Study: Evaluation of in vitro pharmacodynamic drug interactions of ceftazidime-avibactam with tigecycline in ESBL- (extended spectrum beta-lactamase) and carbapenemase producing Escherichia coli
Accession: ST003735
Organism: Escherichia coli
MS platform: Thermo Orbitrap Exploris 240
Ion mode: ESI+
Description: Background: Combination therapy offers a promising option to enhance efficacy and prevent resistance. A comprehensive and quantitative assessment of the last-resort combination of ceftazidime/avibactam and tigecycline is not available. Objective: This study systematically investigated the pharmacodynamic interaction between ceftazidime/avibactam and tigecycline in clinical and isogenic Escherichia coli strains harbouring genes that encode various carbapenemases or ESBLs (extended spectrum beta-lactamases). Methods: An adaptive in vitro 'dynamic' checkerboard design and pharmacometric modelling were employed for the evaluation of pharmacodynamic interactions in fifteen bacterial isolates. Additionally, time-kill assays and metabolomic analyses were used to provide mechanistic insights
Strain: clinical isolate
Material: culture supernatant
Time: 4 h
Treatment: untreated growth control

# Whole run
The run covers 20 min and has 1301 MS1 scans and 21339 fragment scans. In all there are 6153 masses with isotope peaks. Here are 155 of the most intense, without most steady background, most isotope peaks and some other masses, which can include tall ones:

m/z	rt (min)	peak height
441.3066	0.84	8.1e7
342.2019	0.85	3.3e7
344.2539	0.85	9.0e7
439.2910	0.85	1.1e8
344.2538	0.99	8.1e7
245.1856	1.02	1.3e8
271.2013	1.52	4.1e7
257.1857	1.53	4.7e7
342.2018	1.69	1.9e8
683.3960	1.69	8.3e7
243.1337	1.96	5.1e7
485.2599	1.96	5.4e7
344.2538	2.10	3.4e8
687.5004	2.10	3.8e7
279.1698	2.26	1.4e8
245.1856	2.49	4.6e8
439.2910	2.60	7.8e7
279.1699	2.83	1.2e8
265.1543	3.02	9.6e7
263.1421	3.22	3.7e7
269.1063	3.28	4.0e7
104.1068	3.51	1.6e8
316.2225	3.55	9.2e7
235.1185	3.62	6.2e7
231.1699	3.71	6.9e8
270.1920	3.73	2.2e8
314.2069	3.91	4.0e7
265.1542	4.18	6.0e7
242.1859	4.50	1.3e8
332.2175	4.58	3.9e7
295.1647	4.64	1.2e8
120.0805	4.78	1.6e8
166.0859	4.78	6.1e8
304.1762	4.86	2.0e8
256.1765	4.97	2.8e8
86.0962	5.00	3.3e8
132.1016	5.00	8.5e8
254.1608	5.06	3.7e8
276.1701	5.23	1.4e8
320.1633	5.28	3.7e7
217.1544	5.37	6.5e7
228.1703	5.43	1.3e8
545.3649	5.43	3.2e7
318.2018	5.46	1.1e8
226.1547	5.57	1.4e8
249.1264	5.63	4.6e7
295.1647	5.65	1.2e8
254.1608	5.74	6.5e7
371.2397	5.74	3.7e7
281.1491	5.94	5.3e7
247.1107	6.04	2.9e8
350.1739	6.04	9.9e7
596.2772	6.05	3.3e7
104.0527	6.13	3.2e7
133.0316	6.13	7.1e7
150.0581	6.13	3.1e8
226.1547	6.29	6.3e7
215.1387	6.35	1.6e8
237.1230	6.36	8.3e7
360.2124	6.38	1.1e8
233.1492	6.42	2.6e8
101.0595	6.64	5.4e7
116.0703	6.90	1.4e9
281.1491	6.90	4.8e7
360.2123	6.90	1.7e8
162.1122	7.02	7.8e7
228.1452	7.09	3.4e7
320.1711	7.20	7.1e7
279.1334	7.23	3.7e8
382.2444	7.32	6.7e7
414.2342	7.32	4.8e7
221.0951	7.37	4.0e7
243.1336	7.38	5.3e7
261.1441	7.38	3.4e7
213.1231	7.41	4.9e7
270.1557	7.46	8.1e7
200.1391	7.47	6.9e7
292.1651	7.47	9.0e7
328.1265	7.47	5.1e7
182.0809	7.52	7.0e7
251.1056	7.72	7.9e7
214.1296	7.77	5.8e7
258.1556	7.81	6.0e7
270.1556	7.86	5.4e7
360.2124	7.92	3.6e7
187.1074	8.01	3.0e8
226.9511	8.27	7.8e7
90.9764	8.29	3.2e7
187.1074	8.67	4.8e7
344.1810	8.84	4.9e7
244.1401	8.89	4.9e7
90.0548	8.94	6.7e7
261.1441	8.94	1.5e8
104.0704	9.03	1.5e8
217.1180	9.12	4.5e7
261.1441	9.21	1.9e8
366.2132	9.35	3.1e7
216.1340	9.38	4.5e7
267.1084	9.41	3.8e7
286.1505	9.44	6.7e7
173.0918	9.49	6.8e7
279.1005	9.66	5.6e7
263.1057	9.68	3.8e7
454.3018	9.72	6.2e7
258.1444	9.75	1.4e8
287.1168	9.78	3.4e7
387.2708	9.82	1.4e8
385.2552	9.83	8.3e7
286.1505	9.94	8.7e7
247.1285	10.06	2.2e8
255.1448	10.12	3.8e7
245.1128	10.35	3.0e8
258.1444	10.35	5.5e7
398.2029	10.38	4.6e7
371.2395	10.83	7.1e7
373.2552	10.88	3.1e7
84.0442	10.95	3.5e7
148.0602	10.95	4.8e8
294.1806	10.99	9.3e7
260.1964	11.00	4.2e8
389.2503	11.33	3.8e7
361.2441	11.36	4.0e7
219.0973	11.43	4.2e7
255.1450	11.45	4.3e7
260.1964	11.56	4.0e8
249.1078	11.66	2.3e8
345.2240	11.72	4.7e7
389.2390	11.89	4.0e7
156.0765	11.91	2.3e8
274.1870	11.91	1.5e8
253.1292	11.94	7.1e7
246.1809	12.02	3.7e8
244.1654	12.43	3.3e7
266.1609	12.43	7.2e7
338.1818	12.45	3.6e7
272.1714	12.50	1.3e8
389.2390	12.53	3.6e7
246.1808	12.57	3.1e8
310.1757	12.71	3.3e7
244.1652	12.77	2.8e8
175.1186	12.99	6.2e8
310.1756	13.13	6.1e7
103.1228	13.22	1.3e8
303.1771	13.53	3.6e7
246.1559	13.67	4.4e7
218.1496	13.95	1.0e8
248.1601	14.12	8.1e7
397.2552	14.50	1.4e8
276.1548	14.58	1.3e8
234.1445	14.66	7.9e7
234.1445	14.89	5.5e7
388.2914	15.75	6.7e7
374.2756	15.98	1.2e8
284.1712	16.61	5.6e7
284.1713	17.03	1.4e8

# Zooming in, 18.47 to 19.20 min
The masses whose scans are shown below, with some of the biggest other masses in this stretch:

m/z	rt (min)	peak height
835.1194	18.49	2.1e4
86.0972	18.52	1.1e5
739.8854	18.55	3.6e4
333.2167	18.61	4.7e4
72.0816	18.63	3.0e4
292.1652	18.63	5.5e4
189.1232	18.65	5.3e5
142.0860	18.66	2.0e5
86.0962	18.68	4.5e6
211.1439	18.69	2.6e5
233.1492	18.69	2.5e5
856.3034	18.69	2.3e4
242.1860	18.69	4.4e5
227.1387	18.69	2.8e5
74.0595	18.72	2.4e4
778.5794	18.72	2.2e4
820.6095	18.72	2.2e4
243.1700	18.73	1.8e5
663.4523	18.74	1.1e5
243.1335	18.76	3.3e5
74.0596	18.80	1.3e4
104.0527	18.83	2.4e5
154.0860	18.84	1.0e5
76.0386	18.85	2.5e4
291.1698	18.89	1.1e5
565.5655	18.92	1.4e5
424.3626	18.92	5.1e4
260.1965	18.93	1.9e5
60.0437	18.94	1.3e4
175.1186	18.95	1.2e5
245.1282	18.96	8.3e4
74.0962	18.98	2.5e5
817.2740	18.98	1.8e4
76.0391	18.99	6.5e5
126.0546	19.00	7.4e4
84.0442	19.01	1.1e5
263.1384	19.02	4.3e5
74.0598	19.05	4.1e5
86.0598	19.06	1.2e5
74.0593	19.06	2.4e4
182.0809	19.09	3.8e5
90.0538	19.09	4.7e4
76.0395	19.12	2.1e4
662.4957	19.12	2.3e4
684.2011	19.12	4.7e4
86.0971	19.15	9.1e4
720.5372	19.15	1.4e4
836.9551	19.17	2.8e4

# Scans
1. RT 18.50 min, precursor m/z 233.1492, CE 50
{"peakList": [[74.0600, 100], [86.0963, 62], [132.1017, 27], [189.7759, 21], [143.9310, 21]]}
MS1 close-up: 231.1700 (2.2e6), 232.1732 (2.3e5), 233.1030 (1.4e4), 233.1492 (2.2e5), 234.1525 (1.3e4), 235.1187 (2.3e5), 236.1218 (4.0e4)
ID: Likely formula C10H20N2O4 ([M+H]+, ion C10H21N2O4+). Likely class: Carboxylic acids and derivatives.
Peaks:
- m/z 132.1017 C6H14NO2+ (C4H7NO2 lost)
- m/z 86.0963 C5H12N+ (C5H9NO4 lost)
- m/z 74.0600 C3H8NO+ (C7H13NO3 lost)
Ranked candidates for C10H20N2O4 [M+H]+:
- 8% Threonylleucine, CC(C)CC(NC(=O)C(N)C(C)O)C(=O)O
- 4% 2-[(3-amino-2-hydroxybutanoyl)amino]-4-methylpentanoic acid, CC(C)CC(NC(=O)C(O)C(C)N)C(=O)O
- 88% none of these

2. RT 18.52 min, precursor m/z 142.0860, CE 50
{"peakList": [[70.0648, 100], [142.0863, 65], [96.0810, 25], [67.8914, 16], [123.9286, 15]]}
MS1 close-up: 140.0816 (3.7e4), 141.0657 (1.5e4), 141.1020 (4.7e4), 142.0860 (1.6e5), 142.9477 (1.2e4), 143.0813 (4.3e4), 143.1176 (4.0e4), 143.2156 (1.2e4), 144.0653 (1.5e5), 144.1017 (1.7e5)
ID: Likely formula C7H11NO2 ([M+H]+, ion C7H12NO2+).
Peaks:
- m/z 142.0863 precursor
- m/z 96.0810 C6H10N+ (CH2O2 lost)
- m/z 70.0648 C4H8N+ (C3H4O2 lost)

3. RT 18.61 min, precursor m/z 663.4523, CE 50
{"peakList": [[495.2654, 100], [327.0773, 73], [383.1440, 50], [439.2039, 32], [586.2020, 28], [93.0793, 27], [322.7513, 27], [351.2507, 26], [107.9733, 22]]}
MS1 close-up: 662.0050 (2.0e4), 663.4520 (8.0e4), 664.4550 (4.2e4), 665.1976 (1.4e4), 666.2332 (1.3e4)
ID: Ion formula C42H64O4P+; adduct and structure open. Likely class: Organic phosphoric acids and derivatives.
Peaks:
- m/z 495.2654 C30H40O4P+ (C12H24 lost)
- m/z 439.2039 C26H32O4P+
- m/z 327.0773 C18H16O4P+
Ranked candidates for C42H63O4P [M+H]+:
- 15% Tris(2,4-di-tert-butylphenyl)phosphate, CC(C)(C)c1ccc(OP(=O)(Oc2ccc(C(C)(C)C)cc2C(C)(C)C)Oc2ccc(C(C)(C)C)cc2C(C)(C)C)c(C(C)(C)C)c1
- 85% none of these

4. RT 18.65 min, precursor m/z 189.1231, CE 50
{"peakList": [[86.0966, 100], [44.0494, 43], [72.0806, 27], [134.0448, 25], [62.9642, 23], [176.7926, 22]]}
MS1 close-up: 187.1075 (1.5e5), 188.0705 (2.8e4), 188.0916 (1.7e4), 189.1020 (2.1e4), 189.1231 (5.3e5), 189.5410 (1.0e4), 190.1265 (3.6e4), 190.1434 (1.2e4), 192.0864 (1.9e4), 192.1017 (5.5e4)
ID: Ion formula C8H17N2O3+; adduct and structure open. Likely class: Carboxylic acids and derivatives. May be an in-source fragment.
Peaks:
- m/z 86.0966 C5H12N+ (C3H5NO3 lost)
- m/z 72.0806 C4H10N+ (C4H7NO3 lost)
- m/z 44.0494 C2H6N+ (C6H11NO3 lost)

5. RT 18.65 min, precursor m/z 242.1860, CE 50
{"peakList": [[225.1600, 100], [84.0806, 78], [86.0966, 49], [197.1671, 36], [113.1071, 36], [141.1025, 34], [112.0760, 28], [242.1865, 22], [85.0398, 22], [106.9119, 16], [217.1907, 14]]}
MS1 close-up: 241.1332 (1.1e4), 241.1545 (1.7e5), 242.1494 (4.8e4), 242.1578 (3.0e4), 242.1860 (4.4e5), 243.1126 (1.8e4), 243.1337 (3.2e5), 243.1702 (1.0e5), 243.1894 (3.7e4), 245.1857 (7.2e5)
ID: Likely formula C12H23N3O2 ([M+H]+, ion C12H24N3O2+).
Peaks:
- m/z 242.1865 precursor
- m/z 225.1600 C12H21N2O2+ (NH3 lost)
- m/z 141.1025 C7H13N2O+ (C5H11NO lost)
- m/z 113.1071 C6H13N2+ (C6H11NO2 lost)
- m/z 112.0760 C6H10NO+ (C6H14N2O lost)
- m/z 86.0966 C5H12N+ (C7H12N2O2 lost)
- m/z 85.0398 C3H5N2O+ (C9H19NO lost)
- m/z 84.0806 C5H10N+ (C7H14N2O2 lost)
Ranked candidates for C12H23N3O2 [M+H]+:
- 34% 3-(4-aminobutyl)-6-(2-methylpropyl)piperazine-2,5-dione, CC(C)CC1NC(=O)C(CCCCN)NC1=O
- 12% 3-(4-aminobutyl)-6-[(2S)-butan-2-yl]piperazine-2,5-dione, CCC(C)C1NC(=O)C(CCCCN)NC1=O (in silico)
- 54% none of these

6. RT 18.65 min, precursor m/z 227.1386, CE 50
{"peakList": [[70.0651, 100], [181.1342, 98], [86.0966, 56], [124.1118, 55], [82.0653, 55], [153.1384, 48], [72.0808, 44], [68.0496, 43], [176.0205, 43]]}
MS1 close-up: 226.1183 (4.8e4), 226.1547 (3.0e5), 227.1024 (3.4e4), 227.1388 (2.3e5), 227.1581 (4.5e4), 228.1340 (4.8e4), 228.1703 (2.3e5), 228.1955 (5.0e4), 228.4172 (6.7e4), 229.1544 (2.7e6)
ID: Likely formula C11H18N2O3 ([M+H]+, ion C11H19N2O3+). Likely class: Carboxylic acids and derivatives.
Peaks:
- m/z 181.1342 C10H17N2O+ (CH2O2 lost)
- m/z 153.1384 C9H17N2+ (C2H2O3 lost)
- m/z 124.1118 C8H14N+ (C3H5NO3 lost)
- m/z 86.0966 C5H12N+ (C6H7NO3 lost)
- m/z 82.0653 C5H8N+ (C6H11NO3 lost)
- m/z 72.0808 C4H10N+ (C7H9NO3 lost)
- m/z 70.0651 C4H8N+ (C7H11NO3 lost)
- m/z 68.0496 C4H6N+ (C7H13NO3 lost)

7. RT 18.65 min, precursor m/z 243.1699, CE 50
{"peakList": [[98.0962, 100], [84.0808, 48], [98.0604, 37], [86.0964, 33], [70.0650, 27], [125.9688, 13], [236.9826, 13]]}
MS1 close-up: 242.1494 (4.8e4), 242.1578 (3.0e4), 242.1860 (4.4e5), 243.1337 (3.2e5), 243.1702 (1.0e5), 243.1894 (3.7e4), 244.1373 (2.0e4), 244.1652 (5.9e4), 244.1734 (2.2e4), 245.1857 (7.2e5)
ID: Ion formula C12H23N2O3+; adduct and structure open.
Peaks:
- m/z 98.0962 C6H12N+ (C6H11NO3 lost)
- m/z 98.0604 C5H8NO+ (C7H15NO2 lost)
- m/z 86.0964 C5H12N+ (C7H11NO3 lost)
- m/z 84.0808 C5H10N+ (C7H13NO3 lost)
- m/z 70.0650 C4H8N+ (C8H15NO3 lost)

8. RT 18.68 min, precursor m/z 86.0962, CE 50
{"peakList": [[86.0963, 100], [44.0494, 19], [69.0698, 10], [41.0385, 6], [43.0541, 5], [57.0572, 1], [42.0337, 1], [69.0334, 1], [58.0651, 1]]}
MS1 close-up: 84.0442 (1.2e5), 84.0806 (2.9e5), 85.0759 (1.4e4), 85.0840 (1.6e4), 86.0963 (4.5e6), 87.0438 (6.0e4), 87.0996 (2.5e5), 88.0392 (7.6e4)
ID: Ion formula C5H12N+; adduct and structure open. May be an in-source fragment.
Peaks:
- m/z 86.0963 precursor
- m/z 69.0698 C5H9+ (NH3 lost)
- m/z 44.0494 C2H6N+ (C3H6 lost)
- m/z 43.0541 C3H7+ (C2H5N lost)
- m/z 42.0337 C2H4N+ (C3H8 lost)
- m/z 41.0385 C3H5+ (C2H7N lost)

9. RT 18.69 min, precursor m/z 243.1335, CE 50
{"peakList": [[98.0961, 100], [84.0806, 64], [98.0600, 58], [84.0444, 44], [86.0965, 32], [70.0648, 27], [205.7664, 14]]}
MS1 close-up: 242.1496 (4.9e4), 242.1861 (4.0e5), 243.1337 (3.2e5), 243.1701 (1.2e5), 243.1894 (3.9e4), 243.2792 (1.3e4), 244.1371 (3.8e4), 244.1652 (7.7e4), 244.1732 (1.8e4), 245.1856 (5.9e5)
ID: Ion formula C11H19N2O4+; adduct and structure open.
Peaks:
- m/z 98.0961 C6H12N+ (C5H7NO4 lost)
- m/z 98.0600 C5H8NO+ (C6H11NO3 lost)
- m/z 86.0965 C5H12N+ (C6H7NO4 lost)
- m/z 84.0806 C5H10N+ (C6H9NO4 lost)
- m/z 84.0444 C4H6NO+ (C7H13NO3 lost)
- m/z 70.0648 C4H8N+ (C7H11NO4 lost)

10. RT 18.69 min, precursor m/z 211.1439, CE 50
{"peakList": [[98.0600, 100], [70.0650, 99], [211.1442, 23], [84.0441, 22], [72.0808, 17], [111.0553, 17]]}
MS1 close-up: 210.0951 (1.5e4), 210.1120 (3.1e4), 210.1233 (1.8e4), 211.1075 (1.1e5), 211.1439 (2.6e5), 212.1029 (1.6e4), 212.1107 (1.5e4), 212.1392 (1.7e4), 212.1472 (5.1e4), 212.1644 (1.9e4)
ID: Ion formula C11H19N2O2+; adduct and structure open. Likely class: Carboxylic acids and derivatives.
Peaks:
- m/z 211.1442 precursor
- m/z 111.0553 C5H7N2O+ (C6H12O lost)
- m/z 98.0600 C5H8NO+ (C6H11NO lost)
- m/z 84.0441 C4H6NO+ (C7H13NO lost)
- m/z 72.0808 C4H10N+ (C7H9NO2 lost)
- m/z 70.0650 C4H8N+ (C7H11NO2 lost)

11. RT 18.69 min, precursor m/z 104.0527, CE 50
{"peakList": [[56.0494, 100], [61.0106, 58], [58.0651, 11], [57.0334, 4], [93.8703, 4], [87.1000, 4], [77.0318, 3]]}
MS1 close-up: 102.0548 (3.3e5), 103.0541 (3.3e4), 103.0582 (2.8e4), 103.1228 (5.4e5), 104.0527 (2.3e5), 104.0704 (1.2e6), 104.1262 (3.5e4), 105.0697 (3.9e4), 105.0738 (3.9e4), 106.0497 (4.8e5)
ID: Ion formula C4H10NS+; adduct and structure open. May be an in-source fragment.
Peaks:
- m/z 61.0106 C2H5S+ (C2H5N lost)
- m/z 58.0651 C3H8N+ (CH2S lost)
- m/z 56.0494 C3H6N+ (CH4S lost)

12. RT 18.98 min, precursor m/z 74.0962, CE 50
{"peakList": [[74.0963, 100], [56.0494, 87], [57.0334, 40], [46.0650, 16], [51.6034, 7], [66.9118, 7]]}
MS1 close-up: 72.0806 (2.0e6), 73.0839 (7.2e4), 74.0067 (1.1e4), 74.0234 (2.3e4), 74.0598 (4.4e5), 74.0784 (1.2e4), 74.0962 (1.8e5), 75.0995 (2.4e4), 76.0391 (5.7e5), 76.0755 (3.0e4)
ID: Ion formula C4H12N+; adduct and structure open. A better scan would help confirm this. The spectrum may be mixed.

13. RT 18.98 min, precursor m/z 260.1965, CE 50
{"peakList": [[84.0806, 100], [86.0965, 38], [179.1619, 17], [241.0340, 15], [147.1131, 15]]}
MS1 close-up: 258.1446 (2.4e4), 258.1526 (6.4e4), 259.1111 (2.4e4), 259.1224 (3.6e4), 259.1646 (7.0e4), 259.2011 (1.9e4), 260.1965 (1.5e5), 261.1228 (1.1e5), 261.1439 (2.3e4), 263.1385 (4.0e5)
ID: Likely formula C12H25N3O3 ([M+H]+, ion C12H26N3O3+). Likely class: Carboxylic acids and derivatives.
Peaks:
- m/z 147.1131 C6H15N2O2+ (C6H11NO lost)
- m/z 86.0965 C5H12N+ (C7H14N2O3 lost)
- m/z 84.0806 C5H10N+ (C7H16N2O3 lost)
Ranked candidates for C12H25N3O3 [M+H]+:
- 29% H-Lys-Leu-OH, CC(C)CC(NC(=O)C(N)CCCCN)C(=O)O
- 7% leucyllysine, CC(C)CC(N)C(=O)NC(CCCCN)C(=O)O
- 64% none of these

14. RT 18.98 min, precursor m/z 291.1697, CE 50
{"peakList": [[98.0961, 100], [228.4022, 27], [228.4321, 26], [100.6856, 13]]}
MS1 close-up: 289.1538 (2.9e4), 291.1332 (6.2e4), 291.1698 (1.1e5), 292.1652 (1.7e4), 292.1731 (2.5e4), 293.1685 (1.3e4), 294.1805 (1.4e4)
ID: [M+H]+ of C16H22N2O3; a weak lead is ethyl piperidinoacetylaminobenzoate, CCOC(=O)c1ccc(NC(=O)CN2CCCCC2)cc1 or something close to it. A better scan would help confirm this.
Peaks:
- m/z 98.0961 C6H12N+ (C10H11NO3 lost)
Ranked candidates for C16H22N2O3 [M+H]+:
- 35% ethyl piperidinoacetylaminobenzoate, CCOC(=O)c1ccc(NC(=O)CN2CCCCC2)cc1
- 65% none of these

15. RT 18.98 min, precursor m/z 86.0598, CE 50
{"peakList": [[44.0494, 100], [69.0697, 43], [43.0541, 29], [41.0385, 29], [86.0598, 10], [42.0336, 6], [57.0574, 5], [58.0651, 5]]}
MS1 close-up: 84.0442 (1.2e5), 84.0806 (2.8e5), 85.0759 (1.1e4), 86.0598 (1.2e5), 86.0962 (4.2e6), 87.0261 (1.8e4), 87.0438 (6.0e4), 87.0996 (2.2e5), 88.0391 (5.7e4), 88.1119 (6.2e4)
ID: Likely formula C4H7NO ([M+H]+, ion C4H8NO+). The spectrum may be mixed.
Peaks:
- m/z 86.0598 precursor
- m/z 58.0651 C3H8N+ (CO lost)
- m/z 44.0494 C2H6N+ (C2H2O lost)
- m/z 43.0541 C3H7+ (HNCO lost)
- m/z 42.0336 C2H4N+ (C2H4O lost)
- m/z 41.0385 C3H5+ (CH3NO lost)
Ranked candidates for C4H7NO [M+H]+:
- 10% pyrrolidin-3-one, O=C1CCNC1
- 3% 2-methylazetidin-3-one, CC1NCC1=O
- 87% none of these

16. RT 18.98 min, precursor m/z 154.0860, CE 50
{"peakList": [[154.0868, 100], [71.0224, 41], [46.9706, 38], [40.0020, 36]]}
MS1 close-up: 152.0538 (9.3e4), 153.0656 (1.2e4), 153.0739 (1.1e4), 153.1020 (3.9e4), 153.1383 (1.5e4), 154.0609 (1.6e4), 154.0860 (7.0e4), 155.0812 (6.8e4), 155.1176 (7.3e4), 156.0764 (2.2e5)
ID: Best ion formula, uncertain: C8H12NO2+. Some main peaks are unassigned, so the spectrum may be mixed.

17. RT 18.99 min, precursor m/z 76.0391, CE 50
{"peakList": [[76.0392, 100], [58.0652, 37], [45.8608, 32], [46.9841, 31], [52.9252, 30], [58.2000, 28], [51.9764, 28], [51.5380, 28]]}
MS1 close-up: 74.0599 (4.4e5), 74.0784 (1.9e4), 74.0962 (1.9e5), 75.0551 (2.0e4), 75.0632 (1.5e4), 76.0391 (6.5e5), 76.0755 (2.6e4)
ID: Best ion formula, uncertain: C2H6NO2+. A better scan would help confirm this. Some main peaks are unassigned, so the spectrum may be mixed.

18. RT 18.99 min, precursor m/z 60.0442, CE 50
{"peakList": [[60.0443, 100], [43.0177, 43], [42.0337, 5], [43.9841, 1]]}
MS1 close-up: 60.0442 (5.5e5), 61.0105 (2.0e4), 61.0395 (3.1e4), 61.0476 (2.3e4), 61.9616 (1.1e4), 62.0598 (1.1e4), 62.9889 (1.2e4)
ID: Ion formula C2H6NO+; adduct and structure open.
Peaks:
- m/z 60.0443 precursor
- m/z 43.0177 C2H3O+ (NH3 lost)
- m/z 42.0337 C2H4N+ (H2O lost)

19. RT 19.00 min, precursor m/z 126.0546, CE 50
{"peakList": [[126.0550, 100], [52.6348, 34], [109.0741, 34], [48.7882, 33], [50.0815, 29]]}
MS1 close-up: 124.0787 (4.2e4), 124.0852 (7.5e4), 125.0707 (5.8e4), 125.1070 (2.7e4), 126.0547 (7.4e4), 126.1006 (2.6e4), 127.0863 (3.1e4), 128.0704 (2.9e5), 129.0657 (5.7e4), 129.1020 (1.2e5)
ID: Ion formula C6H8NO2+; adduct and structure open. A better scan would help confirm this.

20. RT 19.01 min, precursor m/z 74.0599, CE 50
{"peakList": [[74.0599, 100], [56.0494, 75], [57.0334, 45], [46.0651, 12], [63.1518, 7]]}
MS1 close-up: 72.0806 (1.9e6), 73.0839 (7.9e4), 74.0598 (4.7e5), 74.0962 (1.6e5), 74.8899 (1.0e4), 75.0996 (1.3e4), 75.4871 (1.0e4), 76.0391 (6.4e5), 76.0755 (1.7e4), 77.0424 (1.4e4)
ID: Ion formula C3H8NO+; adduct and structure open. May be an in-source fragment.
Peaks:
- m/z 74.0599 precursor
- m/z 57.0334 C3H5O+ (NH3 lost)
- m/z 56.0494 C3H6N+ (H2O lost)
- m/z 46.0651 C2H8N+ (CO lost)

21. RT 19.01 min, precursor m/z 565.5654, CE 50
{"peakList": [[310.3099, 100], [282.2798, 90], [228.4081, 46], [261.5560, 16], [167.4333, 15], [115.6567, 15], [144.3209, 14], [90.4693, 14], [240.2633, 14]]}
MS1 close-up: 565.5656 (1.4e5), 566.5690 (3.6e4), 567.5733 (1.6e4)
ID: Best ion formula, uncertain: C36H73N2O2+.
Peaks:
- m/z 310.3099 C20H40NO+
- m/z 282.2798 C18H36NO+
Ranked candidates for C36H72N2O2 [M+H]+:
- 37% N-[2-(hexadecanoylamino)ethyl]octadecanamide, CCCCCCCCCCCCCCCCCC(=O)NCCNC(=O)CCCCCCCCCCCCCCC
- 63% none of these

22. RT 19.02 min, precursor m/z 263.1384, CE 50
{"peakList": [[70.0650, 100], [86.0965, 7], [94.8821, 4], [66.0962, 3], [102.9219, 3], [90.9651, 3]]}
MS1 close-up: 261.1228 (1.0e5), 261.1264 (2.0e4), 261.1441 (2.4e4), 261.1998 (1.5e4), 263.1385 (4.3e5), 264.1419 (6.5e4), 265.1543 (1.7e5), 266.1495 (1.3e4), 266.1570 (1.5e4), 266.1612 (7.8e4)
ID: Likely formula C14H18N2O3 ([M+H]+, ion C14H19N2O3+). A better scan would help confirm this.
Peaks:
- m/z 86.0965 C5H12N+ (C9H7NO3 lost)
- m/z 70.0650 C4H8N+ (C10H11NO3 lost)
Ranked candidates for C14H18N2O3 [M+H]+:
- 10% Prolylyphenylalanine, O=C(O)C(Cc1ccccc1)NC(=O)C1CCCN1
- 90% none of these

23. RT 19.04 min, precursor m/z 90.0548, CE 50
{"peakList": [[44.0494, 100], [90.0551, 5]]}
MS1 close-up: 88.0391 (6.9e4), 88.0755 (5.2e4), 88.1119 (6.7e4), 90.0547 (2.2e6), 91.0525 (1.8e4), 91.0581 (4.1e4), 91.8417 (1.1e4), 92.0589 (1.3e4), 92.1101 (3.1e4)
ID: [M+H]+ of C3H7NO2; best candidate, uncertain: Alanine, CC(N)C(=O)O. Likely class: Carboxylic acids and derivatives.
Peaks:
- m/z 90.0551 precursor
- m/z 44.0494 C2H6N+ (CH2O2 lost)
Ranked candidates for C3H7NO2 [M+H]+:
- 51% Alanine, CC(N)C(=O)O
- 13% Sarcosine, CNCC(=O)O
- 36% none of these

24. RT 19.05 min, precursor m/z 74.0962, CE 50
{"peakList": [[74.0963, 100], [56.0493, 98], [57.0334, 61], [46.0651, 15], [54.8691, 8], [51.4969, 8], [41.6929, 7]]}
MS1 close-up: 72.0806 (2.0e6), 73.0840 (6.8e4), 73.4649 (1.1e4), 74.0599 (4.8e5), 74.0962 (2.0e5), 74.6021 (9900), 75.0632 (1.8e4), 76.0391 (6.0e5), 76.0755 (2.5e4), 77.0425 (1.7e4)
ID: Likely formula C4H11N ([M+H]+, ion C4H12N+). The spectrum may be mixed.

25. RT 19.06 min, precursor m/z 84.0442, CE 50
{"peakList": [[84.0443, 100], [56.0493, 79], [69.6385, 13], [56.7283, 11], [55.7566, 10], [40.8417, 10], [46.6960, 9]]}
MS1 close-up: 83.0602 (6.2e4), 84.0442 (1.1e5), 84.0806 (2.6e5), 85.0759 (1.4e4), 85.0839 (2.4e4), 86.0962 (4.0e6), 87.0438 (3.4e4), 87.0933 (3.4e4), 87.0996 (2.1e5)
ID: Likely formula C4H5NO ([M+H]+, ion C4H6NO+). A better scan would help confirm this. The spectrum may be mixed.
Peaks:
- m/z 84.0443 precursor
- m/z 56.0493 C3H6N+ (CO lost)

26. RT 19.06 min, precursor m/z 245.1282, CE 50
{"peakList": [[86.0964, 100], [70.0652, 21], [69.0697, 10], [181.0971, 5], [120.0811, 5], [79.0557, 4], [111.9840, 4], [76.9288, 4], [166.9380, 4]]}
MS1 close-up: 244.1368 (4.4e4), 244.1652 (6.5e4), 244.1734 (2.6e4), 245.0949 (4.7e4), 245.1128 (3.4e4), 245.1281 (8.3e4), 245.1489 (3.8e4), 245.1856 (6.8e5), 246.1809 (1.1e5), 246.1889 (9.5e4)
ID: [M+H]+ of C14H16N2O2; a weak lead is cyclo(L-Phe-D-Pro), O=C1NC(Cc2ccccc2)C(=O)N2CCCC12 or something close to it. The spectrum may be mixed.
Peaks:
- m/z 181.0971 C9H13N2O2+ (C5H4 lost)
- m/z 120.0811 C8H10N+ (C6H7NO2 lost)
- m/z 86.0964 C5H12N+ (C9H5NO2 lost)
- m/z 70.0652 C4H8N+ (C10H9NO2 lost)
- m/z 69.0697 C5H9+ (C9H8N2O2 lost)
Ranked candidates for C14H16N2O2 [M+H]+:
- 32% cyclo(L-Phe-D-Pro), O=C1NC(Cc2ccccc2)C(=O)N2CCCC12
- 68% none of these

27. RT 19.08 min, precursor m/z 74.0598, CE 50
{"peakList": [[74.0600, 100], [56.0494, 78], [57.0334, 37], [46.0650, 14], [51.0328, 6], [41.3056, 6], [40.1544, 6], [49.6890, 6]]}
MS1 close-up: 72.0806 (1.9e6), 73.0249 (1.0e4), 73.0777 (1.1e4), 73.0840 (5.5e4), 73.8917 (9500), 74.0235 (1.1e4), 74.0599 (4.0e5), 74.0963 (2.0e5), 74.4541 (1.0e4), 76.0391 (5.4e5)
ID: Likely formula C3H7NO ([M+H]+, ion C3H8NO+).
Peaks:
- m/z 74.0600 precursor
- m/z 57.0334 C3H5O+ (NH3 lost)
- m/z 56.0494 C3H6N+ (H2O lost)
- m/z 46.0650 C2H8N+ (CO lost)
Ranked candidates for C3H7NO [M+H]+:
- 39% Aminoacetone, CC(=O)CN
- 9% Propanamide, CCC(N)=O
- 3% 2-aminoprop-2-en-1-ol, C=C(N)CO
- 49% none of these

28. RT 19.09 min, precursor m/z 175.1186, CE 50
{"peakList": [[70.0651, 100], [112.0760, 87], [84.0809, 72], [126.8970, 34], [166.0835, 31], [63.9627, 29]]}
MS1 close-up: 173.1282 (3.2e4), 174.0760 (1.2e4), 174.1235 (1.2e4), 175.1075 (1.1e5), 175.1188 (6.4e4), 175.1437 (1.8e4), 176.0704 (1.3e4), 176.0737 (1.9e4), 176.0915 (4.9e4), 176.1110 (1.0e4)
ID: Likely Arginine, NC(N)=NCCCC(N)C(=O)O (C6H14N4O2, [M+H]+). The spectrum may be mixed.

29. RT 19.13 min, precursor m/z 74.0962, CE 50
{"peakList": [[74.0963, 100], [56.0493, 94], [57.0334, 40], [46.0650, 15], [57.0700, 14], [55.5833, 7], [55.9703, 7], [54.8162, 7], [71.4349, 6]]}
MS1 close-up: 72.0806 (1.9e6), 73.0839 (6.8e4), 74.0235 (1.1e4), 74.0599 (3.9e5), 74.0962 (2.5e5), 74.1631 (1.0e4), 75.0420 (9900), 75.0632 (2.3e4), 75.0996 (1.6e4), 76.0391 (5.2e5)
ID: Likely formula C4H11N ([M+H]+, ion C4H12N+). The spectrum may be mixed.

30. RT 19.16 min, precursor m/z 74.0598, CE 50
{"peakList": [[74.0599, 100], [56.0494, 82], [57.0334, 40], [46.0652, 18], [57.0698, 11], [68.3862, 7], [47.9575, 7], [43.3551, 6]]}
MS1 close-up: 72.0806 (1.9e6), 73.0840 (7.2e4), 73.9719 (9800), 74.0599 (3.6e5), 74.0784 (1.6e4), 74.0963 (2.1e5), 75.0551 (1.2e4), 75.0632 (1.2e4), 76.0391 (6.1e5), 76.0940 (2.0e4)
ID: Likely formula C3H7NO ([M+H]+, ion C3H8NO+).
Peaks:
- m/z 74.0599 precursor
- m/z 57.0334 C3H5O+ (NH3 lost)
- m/z 56.0494 C3H6N+ (H2O lost)
- m/z 46.0652 C2H8N+ (CO lost)
Ranked candidates for C3H7NO [M+H]+:
- 39% Aminoacetone, CC(=O)CN
- 9% Propanamide, CCC(N)=O
- 3% 2-aminoprop-2-en-1-ol, C=C(N)CO
- 49% none of these

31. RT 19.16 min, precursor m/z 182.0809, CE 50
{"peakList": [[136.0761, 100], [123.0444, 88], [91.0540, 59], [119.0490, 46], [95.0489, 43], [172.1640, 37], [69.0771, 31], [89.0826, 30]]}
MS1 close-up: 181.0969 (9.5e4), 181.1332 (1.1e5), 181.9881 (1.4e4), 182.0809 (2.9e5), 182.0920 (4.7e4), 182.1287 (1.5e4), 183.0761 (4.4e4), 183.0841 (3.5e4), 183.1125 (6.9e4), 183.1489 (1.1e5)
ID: Likely Tyrosine, NC(Cc1ccc(O)cc1)C(=O)O (C9H11NO3, [M+H]+). Likely class: Carboxylic acids and derivatives.
Peaks:
- m/z 136.0761 C8H10NO+ tyrosine immonium
- m/z 123.0444 C7H7O2+ (C2H5NO lost)
- m/z 119.0490 C8H7O+ (CH5NO2 lost)
- m/z 95.0489 C6H7O+ from *c1ccc(O)cc1
- m/z 91.0540 C7H7+ benzyl/tropylium
Ranked candidates for C9H11NO3 [M+H]+:
- 90% Tyrosine, NC(Cc1ccc(O)cc1)C(=O)O
- 10% none of these

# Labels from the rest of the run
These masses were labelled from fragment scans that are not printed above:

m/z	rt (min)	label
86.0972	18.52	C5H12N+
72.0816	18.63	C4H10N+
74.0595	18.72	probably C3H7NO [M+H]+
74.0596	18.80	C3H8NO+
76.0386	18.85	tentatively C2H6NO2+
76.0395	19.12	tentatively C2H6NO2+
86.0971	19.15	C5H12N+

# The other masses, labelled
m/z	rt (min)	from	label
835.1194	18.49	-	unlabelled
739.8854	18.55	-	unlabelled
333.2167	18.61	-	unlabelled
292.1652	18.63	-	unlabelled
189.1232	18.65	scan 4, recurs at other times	C8H17N2O3+ (perhaps background, or a peak's tail)
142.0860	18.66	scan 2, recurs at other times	probably C7H11NO2 [M+H]+ (perhaps background, or a peak's tail)
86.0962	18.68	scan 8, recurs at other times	C5H12N+ (perhaps background, or a peak's tail)
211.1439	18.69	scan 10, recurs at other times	C11H19N2O2+ (perhaps background, or a peak's tail)
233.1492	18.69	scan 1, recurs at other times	probably C10H20N2O4 [M+H]+ (perhaps background, or a peak's tail)
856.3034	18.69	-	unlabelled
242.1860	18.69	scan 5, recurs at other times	probably C12H23N3O2 [M+H]+ (perhaps background, or a peak's tail)
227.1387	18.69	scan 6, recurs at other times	probably C11H18N2O3 [M+H]+ (perhaps background, or a peak's tail)
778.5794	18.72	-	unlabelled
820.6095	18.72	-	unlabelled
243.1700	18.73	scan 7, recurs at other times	C12H23N2O3+ (perhaps background, or a peak's tail)
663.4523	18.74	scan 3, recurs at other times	C42H64O4P+ (perhaps background, or a peak's tail)
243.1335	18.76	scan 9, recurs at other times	C11H19N2O4+ (perhaps background, or a peak's tail)
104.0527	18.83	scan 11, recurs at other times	C4H10NS+ (perhaps background, or a peak's tail)
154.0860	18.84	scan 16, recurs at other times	tentatively C8H12NO2+ (the spectrum may be mixed) (perhaps background, or a peak's tail)
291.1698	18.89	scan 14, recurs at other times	tentatively ethyl piperidinoacetylaminobenzoate or an isomer, C16H22N2O3 [M+H]+ (perhaps background, or a peak's tail)
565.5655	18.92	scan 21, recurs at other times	tentatively C36H73N2O2+ (perhaps background, or a peak's tail)
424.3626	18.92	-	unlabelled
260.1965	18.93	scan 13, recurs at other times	probably C12H25N3O3 [M+H]+ (perhaps background, or a peak's tail)
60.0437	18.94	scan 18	C2H6NO+
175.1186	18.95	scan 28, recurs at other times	likely Arginine, C6H14N4O2 [M+H]+ (the spectrum may be mixed) (perhaps background, or a peak's tail)
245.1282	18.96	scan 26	tentatively cyclo(L-Phe-D-Pro) or an isomer, C14H16N2O2 [M+H]+ (the spectrum may be mixed)
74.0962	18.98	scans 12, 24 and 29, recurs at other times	probably C4H11N [M+H]+ (the spectrum may be mixed) (perhaps background, or a peak's tail)
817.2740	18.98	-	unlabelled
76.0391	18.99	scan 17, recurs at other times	tentatively C2H6NO2+ (the spectrum may be mixed) (perhaps background, or a peak's tail)
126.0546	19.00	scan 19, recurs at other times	probably C6H8NO2+ (perhaps background, or a peak's tail)
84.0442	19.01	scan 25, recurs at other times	probably C4H5NO [M+H]+ (the spectrum may be mixed) (perhaps background, or a peak's tail)
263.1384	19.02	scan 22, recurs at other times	probably C14H18N2O3 [M+H]+ (perhaps background, or a peak's tail)
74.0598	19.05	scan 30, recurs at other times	probably C3H7NO [M+H]+ (perhaps background, or a peak's tail)
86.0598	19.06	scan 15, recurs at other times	probably C4H7NO [M+H]+ (the spectrum may be mixed) (perhaps background, or a peak's tail)
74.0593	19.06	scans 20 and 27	probably C3H7NO [M+H]+
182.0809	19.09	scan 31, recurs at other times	likely Tyrosine, C9H11NO3 [M+H]+ (perhaps background, or a peak's tail)
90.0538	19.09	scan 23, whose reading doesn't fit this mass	unlabelled
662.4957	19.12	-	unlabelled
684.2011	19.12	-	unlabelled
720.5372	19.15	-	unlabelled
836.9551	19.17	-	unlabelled